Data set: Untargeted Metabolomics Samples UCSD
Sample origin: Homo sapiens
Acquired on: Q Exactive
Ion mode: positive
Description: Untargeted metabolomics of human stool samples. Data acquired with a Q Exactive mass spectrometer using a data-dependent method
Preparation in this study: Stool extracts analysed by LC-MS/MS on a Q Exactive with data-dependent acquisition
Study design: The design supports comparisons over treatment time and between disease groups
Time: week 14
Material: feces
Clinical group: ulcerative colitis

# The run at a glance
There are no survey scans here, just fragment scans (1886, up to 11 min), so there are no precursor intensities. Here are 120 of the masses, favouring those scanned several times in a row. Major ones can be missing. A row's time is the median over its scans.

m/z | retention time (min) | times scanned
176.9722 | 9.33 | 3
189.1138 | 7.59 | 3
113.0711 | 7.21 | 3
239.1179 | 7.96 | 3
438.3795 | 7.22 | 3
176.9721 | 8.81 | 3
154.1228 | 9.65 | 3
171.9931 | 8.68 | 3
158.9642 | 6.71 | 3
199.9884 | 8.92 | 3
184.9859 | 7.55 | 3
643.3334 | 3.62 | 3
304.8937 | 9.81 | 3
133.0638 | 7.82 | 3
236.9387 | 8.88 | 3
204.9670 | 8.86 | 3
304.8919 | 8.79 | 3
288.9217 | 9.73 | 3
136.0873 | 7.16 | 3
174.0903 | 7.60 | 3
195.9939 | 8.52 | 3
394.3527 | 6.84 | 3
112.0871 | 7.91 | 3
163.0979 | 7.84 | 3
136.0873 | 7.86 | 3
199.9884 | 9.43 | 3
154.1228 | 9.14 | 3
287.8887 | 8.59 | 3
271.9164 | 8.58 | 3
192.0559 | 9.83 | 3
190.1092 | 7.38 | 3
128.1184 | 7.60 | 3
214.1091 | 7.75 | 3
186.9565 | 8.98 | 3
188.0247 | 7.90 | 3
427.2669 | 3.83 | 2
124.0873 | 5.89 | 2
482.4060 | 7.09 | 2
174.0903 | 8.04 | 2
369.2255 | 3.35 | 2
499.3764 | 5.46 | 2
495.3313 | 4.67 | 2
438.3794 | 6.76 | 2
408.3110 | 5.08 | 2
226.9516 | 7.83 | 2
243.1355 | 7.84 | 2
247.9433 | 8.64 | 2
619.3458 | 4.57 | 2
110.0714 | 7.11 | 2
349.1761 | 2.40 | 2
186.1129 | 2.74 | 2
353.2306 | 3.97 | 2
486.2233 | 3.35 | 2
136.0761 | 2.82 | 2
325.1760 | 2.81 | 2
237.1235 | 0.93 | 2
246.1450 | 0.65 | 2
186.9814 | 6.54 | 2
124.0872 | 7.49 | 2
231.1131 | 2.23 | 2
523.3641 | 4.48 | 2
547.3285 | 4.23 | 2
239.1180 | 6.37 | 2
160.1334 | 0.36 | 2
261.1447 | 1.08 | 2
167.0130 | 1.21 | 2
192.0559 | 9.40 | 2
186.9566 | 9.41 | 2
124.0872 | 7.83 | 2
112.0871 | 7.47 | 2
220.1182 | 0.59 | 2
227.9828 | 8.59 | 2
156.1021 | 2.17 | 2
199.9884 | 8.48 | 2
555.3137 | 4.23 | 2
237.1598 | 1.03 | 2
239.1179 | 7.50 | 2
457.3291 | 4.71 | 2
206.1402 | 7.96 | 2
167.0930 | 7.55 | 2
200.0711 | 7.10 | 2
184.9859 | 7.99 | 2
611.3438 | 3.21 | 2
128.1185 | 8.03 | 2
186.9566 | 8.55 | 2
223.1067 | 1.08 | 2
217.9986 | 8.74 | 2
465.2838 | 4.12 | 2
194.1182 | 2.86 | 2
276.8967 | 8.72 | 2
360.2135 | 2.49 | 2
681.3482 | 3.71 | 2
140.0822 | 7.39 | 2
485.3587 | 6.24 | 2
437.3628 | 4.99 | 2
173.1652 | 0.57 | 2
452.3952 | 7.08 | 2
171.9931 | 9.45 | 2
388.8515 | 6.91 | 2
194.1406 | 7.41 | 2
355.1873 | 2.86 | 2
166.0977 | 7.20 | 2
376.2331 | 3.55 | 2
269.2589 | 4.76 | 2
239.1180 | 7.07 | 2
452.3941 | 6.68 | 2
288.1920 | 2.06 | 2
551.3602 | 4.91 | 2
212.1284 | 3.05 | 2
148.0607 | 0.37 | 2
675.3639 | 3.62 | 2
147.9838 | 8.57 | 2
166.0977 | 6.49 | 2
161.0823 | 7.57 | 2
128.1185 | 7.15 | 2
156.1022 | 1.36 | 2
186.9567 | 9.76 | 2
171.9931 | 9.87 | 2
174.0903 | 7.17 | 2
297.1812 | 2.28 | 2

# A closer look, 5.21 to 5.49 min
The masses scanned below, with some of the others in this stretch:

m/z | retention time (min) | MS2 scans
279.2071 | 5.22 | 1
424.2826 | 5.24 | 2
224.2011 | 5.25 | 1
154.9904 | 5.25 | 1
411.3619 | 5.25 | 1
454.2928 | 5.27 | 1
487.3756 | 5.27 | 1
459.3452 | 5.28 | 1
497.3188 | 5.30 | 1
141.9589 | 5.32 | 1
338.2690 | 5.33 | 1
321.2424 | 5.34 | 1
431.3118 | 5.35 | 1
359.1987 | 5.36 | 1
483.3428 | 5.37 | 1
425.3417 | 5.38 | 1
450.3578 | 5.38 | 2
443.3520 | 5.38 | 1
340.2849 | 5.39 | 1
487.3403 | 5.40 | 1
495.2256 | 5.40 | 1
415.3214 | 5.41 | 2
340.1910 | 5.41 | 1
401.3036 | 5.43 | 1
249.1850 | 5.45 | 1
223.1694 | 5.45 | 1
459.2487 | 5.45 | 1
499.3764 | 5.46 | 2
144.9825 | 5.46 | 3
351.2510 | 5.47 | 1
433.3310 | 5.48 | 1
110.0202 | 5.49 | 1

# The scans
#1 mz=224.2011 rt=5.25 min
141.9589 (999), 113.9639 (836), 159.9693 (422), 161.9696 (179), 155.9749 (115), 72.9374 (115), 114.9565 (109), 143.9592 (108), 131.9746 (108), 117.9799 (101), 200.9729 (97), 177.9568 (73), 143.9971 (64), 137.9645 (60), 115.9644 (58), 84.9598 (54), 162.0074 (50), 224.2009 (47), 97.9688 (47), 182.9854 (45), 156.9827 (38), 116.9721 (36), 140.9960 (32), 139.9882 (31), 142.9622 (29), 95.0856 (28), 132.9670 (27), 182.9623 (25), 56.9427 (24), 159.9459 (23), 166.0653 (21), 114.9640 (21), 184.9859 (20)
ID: Ion formula probably C14H26NO+. This ion alone may not settle the call. Much of the strong signal is not assigned to this ion.

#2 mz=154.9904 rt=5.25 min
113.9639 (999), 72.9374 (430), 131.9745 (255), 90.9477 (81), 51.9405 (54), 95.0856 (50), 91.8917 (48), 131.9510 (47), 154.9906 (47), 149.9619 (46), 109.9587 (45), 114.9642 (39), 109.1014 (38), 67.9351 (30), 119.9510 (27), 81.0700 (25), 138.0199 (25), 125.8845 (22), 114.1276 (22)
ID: Reads as inorganic or metal-containing ion. Confidence 0.80.

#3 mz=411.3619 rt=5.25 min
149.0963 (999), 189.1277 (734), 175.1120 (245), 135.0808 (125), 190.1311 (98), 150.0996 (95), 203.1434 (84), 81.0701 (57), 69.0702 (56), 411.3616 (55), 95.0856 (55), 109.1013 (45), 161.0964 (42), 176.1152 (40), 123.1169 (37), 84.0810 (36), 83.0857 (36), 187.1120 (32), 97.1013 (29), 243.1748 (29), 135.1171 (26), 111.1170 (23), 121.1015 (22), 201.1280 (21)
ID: [M+H]+ of C29H46O; a weak lead is CC(C)=CCCC(C)CCCC(C)=CCCC1(C)CCc2cc(C)c(C)c(C)c2O1 or something close to it. Confidence 0.51. Likely class: Prenol lipids.
Ranked candidates:
- CC(C)=CCCC(C)CCCC(C)=CCCC1(C)CCc2cc(C)c(C)c(C)c2O1 as [M+H]+, p=0.09
- CC(C)=CCCC(C)CCCC(C)CCCC1(C)CCc2c(C)c(O)c(C)c(C)c2O1 as [M+H-H2O]+, p=0.06
- CC(C)=CCCC(C)CCCC(C)=CCCC1(C)CCc2c(C)cc(C)c(C)c2O1 as [M+H]+ (in silico), p=0.03
- other, p=0.82
Assigned peaks:
- 69.0702 C5H9+
- 81.0701 C6H9+
- 95.0856 C7H11+
- 109.1013 C8H13+
- 135.0808 C9H11O+
- 149.0963 C10H13O+
- 161.0964 C11H13O+
- 175.1120 C12H15O+
- 189.1277 C13H17O+
- 203.1434 C14H19O+
- 411.3616 precursor

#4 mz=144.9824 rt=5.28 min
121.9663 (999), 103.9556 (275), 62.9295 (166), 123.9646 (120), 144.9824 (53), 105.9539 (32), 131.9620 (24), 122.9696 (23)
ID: Reads as inorganic or metal-containing ion. Confidence 0.80.

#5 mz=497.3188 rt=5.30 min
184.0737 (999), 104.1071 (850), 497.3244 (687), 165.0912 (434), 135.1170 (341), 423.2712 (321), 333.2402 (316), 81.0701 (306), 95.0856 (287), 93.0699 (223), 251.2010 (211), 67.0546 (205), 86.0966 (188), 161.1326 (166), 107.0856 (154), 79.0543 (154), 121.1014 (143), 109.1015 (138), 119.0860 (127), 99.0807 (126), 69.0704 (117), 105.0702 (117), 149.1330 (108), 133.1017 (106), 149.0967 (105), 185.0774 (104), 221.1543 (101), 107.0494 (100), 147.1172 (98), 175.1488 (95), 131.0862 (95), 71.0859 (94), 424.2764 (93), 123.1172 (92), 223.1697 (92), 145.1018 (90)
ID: Small ions: 161.1326 C12H17+, 149.1330 C11H17+, 149.0967 C10H13O+, 147.1172 C11H15+, 145.1018 C11H13+, 135.1170 C10H15+, 133.1017 C10H13+, 131.0862 C10H11+, 123.1172 C9H15+, 121.1014 C9H13+, 119.0860 C9H11+, 109.1015 C8H13+, 107.0856 C8H11+, 107.0494 C7H7O+, 105.0702 C8H9+, 104.1071 C5H14NO+, 99.0807 C6H11O+, 95.0856 C7H11+, 93.0699 C7H9+, 86.0966 C5H12N+, 81.0701 C6H9+, 79.0543 C6H7+, 71.0859 C5H11+, 69.0704 C5H9+, 67.0546 C5H7+. Commonly read as 104.1071 (choline), though other structures fit. Formula: undetermined. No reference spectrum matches.

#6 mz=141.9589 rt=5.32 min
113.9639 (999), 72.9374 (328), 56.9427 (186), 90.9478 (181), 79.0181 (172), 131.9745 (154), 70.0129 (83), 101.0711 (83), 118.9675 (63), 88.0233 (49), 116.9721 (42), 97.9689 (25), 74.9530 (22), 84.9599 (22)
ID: Reads as inorganic or metal-containing ion. Confidence 0.80.

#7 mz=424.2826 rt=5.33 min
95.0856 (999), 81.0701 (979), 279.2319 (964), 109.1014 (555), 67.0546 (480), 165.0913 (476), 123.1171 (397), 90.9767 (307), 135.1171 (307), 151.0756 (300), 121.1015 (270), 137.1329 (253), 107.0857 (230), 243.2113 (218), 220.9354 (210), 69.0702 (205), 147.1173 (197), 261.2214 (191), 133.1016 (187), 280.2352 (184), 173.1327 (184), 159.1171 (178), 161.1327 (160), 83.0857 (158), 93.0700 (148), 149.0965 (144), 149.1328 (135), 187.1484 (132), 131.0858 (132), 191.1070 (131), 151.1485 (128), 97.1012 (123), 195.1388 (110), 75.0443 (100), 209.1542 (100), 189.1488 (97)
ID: Ion formula probably C20H43NO6P+. This scan alone may not settle the call. Confidence 0.75.
Assigned peaks:
- 67.0546 C5H7+
- 69.0702 C5H9+
- 75.0443 C3H7O2+
- 81.0701 C6H9+
- 83.0857 C6H11+
- 93.0700 C7H9+
- 95.0856 C7H11+
- 97.1012 C7H13+
- 107.0857 C8H11+
- 109.1014 C8H13+
- 121.1015 C9H13+
- 123.1171 C9H15+
- 131.0858 C10H11+
- 133.1016 C10H13+
- 135.1171 C10H15+
- 137.1329 C10H17+
- 147.1173 C11H15+
- 149.0965 C10H13O+
- 149.1328 C11H17+
- 151.0756 C9H11O2+
- 151.1485 C11H19+
- 159.1171 C12H15+
- 161.1327 C12H17+
- 165.0913 C10H13O2+
- 173.1327 C13H17+
- 187.1484 C14H19+
- 189.1488 C10H21O3+
- 191.1070 C12H15O2+
- 195.1388 C12H19O2+
- 209.1542 C13H21O2+
- 243.2113 C18H27+
- 261.2214 C18H29O+
- 279.2319 C18H31O2+

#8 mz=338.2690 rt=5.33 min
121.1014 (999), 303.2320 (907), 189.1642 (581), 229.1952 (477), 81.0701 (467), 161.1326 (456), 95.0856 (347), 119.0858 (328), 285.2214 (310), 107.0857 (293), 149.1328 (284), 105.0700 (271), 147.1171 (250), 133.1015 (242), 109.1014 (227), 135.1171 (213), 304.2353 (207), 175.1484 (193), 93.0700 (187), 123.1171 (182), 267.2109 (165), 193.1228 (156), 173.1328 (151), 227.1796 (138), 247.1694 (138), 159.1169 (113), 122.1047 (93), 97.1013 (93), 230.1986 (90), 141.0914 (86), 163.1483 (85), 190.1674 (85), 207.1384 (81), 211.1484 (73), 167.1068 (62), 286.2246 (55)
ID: Likely formula C20H32O3 ([M+NH4]+, ion C20H36NO3+). Confidence 0.90.
Assigned peaks:
- 81.0701 C6H9+
- 93.0700 C7H9+
- 95.0856 C7H11+
- 97.1013 C7H13+
- 105.0700 C8H9+
- 107.0857 C8H11+
- 109.1014 C8H13+
- 119.0858 C9H11+
- 121.1014 C9H13+
- 123.1171 C9H15+
- 133.1015 C10H13+
- 135.1171 C10H15+
- 141.0914 C8H13O2+
- 147.1171 C11H15+
- 149.1328 C11H17+
- 159.1169 C12H15+
- 161.1326 C12H17+
- 163.1483 C12H19+
- 167.1068 C10H15O2+
- 173.1328 C13H17+
- 175.1484 C13H19+
- 189.1642 C14H21+
- 193.1228 C12H17O2+
- 207.1384 C13H19O2+
- 227.1796 C17H23+
- 229.1952 C17H25+
- 267.2109 C20H27+
- 285.2214 C20H29O+ loss of 2 H2O + NH3
- 303.2320 C20H31O2+ loss of H2O + NH3

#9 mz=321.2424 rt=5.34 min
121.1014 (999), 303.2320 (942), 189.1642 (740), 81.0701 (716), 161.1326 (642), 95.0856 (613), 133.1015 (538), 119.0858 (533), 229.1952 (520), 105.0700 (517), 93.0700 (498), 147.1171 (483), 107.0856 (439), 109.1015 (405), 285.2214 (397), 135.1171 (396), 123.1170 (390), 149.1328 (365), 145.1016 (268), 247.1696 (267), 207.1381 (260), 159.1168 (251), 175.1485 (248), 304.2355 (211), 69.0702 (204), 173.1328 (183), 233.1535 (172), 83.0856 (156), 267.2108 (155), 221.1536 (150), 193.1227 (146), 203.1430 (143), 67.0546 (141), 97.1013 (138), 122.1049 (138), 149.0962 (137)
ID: Appears at about the same time as scan 8, and together they fit one molecule, C20H32O3, as [M+NH4]+ there and [M+H]+ here. That would make the ion C20H33O3+.
Assigned peaks:
- 67.0546 C5H7+
- 69.0702 C5H9+
- 81.0701 C6H9+
- 83.0856 C6H11+
- 93.0700 C7H9+
- 95.0856 C7H11+
- 97.1013 C7H13+
- 105.0700 C8H9+
- 107.0856 C8H11+
- 109.1015 C8H13+
- 119.0858 C9H11+
- 121.1014 C9H13+
- 123.1170 C9H15+
- 133.1015 C10H13+
- 135.1171 C10H15+
- 145.1016 C11H13+
- 147.1171 C11H15+
- 149.0962 C10H13O+
- 149.1328 C11H17+
- 159.1168 C12H15+
- 161.1326 C12H17+
- 173.1328 C13H17+
- 175.1485 C13H19+
- 189.1642 C14H21+
- 193.1227 C12H17O2+
- 203.1430 C14H19O+
- 207.1381 C13H19O2+
- 221.1536 C14H21O2+
- 229.1952 C17H25+ loss of C3H8O3
- 233.1535 C15H21O2+ loss of C5H12O
- 247.1696 C16H23O2+ loss of C4H10O
- 267.2108 C20H27+ loss of 3 H2O
- 285.2214 C20H29O+ loss of 2 H2O
- 303.2320 C20H31O2+ loss of H2O

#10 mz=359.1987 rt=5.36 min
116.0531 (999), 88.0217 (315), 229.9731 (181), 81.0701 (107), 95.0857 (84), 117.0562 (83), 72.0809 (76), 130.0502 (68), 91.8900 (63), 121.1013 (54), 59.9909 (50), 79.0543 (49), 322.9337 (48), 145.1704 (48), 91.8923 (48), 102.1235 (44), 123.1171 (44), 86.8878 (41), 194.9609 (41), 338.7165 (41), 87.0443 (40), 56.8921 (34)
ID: Elutes with scan 8, and together they fit one molecule, C20H32O3, as [M+NH4]+ there and [M+K]+ here. So this ion is probably C20H32KO3+.

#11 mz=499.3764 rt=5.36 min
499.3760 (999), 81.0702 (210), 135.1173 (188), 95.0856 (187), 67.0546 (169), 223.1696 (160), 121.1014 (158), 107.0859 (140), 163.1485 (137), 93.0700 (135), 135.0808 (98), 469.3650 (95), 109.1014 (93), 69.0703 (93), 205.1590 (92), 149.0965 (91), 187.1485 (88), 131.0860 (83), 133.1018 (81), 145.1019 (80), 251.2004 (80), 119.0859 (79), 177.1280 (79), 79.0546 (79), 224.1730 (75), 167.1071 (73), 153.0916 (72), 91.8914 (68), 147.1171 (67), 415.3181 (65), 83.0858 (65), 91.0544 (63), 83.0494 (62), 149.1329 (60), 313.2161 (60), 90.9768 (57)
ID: Ion formula probably C30H52NaO4+. Confidence 0.72.
Assigned peaks:
- 67.0546 C5H7+
- 69.0703 C5H9+
- 79.0546 C6H7+
- 81.0702 C6H9+
- 83.0494 C5H7O+
- 83.0858 C6H11+
- 91.0544 C7H7+
- 93.0700 C7H9+
- 95.0856 C7H11+
- 107.0859 C8H11+
- 109.1014 C8H13+
- 119.0859 C9H11+
- 121.1014 C9H13+
- 131.0860 C10H11+
- 133.1018 C10H13+
- 135.0808 C9H11O+
- 135.1173 C10H15+
- 145.1019 C11H13+
- 147.1171 C11H15+
- 149.0965 C10H13O+
- 149.1329 C11H17+
- 153.0916 C9H13O2+
- 163.1485 C12H19+
- 167.1071 C10H15O2+
- 177.1280 C12H17O+
- 187.1485 C14H19+
- 205.1590 C14H21O+
- 223.1696 C14H23O2+
- 251.2004 C16H27O2+
- 415.3181 C25H44NaO3+ loss of C5H8O
- 469.3650 C29H50NaO3+ loss of CH2O
- 499.3760 precursor

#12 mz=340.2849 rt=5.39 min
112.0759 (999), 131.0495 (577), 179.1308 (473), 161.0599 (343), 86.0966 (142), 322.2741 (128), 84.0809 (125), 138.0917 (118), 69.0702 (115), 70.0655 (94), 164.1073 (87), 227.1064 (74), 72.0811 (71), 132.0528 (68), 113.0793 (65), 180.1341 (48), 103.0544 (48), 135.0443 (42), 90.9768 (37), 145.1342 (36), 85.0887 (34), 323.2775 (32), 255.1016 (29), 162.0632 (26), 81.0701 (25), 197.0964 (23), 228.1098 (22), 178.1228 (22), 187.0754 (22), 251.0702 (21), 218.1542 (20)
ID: Ion formula probably C20H38NO3+. Confidence 0.68.
Assigned peaks:
- 69.0702 C5H9+
- 70.0655 C4H8N+
- 72.0811 C4H10N+
- 84.0809 C5H10N+
- 86.0966 C5H12N+
- 103.0544 C8H7+
- 112.0759 C6H10NO+
- 131.0495 C9H7O+
- 135.0443 C8H7O2+
- 138.0917 C8H12NO+
- 164.1073 C10H14NO+
- 179.1308 C11H17NO+•
- 322.2741 C20H36NO2+ loss of H2O

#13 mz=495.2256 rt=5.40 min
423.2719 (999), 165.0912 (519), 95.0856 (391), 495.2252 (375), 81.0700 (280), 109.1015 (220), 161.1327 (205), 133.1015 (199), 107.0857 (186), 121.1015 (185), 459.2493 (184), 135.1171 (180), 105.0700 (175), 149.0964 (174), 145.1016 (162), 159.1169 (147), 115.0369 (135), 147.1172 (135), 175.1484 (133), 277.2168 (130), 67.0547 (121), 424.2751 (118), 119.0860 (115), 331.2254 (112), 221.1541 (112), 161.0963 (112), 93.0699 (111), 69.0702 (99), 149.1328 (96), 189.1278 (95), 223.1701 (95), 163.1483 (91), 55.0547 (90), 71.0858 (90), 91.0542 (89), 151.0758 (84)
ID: Precursor loses HCl to 459.2493. Small ions: 163.1483 C12H19+, 161.1327 C12H17+, 159.1169 C12H15+, 151.0758 C9H11O2+, 149.1328 C11H17+, 149.0964 C10H13O+, 147.1172 C11H15+, 145.1016 C11H13+, 135.1171 C10H15+, 133.1015 C10H13+, 121.1015 C9H13+, 119.0860 C9H11+, 109.1015 C8H13+, 107.0857 C8H11+, 105.0700 C8H9+, 95.0856 C7H11+, 93.0699 C7H9+, 91.0542 C7H7+, 81.0700 C6H9+, 71.0858 C5H11+, 69.0702 C5H9+, 67.0547 C5H7+, 55.0547 C4H7+. Formula: undetermined. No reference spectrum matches.

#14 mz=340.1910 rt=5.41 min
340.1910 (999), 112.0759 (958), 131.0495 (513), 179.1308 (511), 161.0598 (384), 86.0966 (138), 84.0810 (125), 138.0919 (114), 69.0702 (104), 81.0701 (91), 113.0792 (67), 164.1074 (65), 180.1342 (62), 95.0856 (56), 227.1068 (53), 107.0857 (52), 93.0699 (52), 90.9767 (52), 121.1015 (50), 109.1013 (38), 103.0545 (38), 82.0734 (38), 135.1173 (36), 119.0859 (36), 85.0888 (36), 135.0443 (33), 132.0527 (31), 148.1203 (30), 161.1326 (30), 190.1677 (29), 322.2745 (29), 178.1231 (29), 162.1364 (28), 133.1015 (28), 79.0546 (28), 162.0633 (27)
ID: Composition C21H26NO3+; not identified further. Confidence 0.99. Likely class: Benzodioxoles.
Assigned peaks:
- 69.0702 C5H9+
- 81.0701 C6H9+
- 84.0810 C5H10N+
- 86.0966 C5H12N+
- 93.0699 C7H9+
- 95.0856 C7H11+
- 107.0857 C8H11+
- 112.0759 C6H10NO+
- 121.1015 C9H13+
- 131.0495 C9H7O+
- 138.0919 C8H12NO+
- 161.0598 C10H9O2+
- 164.1074 C10H14NO+
- 179.1308 C11H17NO+•
- 227.1068 C15H15O2+
- 340.1910 precursor

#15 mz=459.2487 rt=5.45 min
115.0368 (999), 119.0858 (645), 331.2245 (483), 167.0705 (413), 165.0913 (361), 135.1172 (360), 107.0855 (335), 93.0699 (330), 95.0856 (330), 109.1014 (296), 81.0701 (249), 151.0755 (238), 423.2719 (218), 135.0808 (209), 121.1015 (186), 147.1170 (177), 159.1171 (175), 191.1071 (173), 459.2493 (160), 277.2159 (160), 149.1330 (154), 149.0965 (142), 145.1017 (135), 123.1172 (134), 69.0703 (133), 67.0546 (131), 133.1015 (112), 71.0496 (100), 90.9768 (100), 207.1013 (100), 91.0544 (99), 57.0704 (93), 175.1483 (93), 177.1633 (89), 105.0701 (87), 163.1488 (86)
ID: Precursor loses HCl to 423.2719. Small ions: 163.1488 C12H19+, 159.1171 C12H15+, 149.1330 C11H17+, 149.0965 C10H13O+, 147.1170 C11H15+, 145.1017 C11H13+, 135.1172 C10H15+, 135.0808 C9H11O+, 133.1015 C10H13+, 123.1172 C9H15+, 121.1015 C9H13+, 119.0858 C9H11+, 109.1014 C8H13+, 107.0855 C8H11+, 105.0701 C8H9+, 95.0856 C7H11+, 93.0699 C7H9+, 91.0544 C7H7+, 81.0701 C6H9+, 71.0496 C4H7O+, 69.0703 C5H9+, 67.0546 C5H7+, 57.0704 C4H9+. Tentative formulas, best first: C21H41NaO7P+, score 0.45. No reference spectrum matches.

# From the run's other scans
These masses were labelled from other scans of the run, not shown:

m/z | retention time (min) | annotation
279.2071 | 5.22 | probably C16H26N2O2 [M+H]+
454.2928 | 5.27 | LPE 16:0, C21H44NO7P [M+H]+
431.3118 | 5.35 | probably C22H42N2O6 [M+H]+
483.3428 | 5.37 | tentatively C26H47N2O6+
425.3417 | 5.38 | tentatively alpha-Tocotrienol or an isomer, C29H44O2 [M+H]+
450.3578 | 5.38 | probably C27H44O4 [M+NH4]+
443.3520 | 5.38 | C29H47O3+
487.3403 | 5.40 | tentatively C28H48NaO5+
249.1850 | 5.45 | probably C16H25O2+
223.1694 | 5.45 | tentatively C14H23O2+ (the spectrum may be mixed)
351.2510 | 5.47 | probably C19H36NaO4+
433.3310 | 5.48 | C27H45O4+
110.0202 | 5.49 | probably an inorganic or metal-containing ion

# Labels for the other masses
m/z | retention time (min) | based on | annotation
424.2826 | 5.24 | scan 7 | tentatively C20H43NO6P+
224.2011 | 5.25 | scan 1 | tentatively C14H26NO+ (the spectrum may be mixed)
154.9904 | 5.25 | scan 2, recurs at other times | probably an inorganic or metal-containing ion (perhaps background, or a peak's tail)
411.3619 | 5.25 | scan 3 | tentatively CC(C)=CCCC(C)CCCC(C)=CCCC1(C)CCc2cc(C)c(C)c(C)c2O1 or an isomer, C29H46O [M+H]+
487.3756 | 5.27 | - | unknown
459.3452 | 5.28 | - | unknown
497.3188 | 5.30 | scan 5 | unknown
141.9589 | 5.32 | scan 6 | probably an inorganic or metal-containing ion
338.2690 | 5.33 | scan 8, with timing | probably [M+NH4]+ of the molecule that gives 321.2424 (C20H32O3)
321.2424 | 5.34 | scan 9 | probably C20H32O3 [M+H]+
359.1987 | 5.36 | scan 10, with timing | probably [M+K]+ of the molecule that gives 321.2424 (C20H32O3)
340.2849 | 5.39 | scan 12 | tentatively C20H38NO3+
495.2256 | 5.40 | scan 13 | unknown
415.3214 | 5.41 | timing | probably [M+H-H2O]+ of the molecule that gives 450.3578 (C27H44O4)
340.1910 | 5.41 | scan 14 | C21H26NO3+
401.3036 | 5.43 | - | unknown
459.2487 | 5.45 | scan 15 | unknown
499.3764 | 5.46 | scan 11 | tentatively C30H52NaO4+
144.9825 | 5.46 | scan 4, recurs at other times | probably an inorganic or metal-containing ion (perhaps background, or a peak's tail)

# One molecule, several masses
- At 5.34 min, 3 masses probably come from one molecule, C20H32O3: 321.2424 [M+H]+, 338.2690 [M+NH4]+ and 359.1987 [M+K]+.
- At 5.38 min, 2 masses probably come from one molecule, C27H44O4: 450.3578 [M+NH4]+ and 415.3214 [M+H-H2O]+.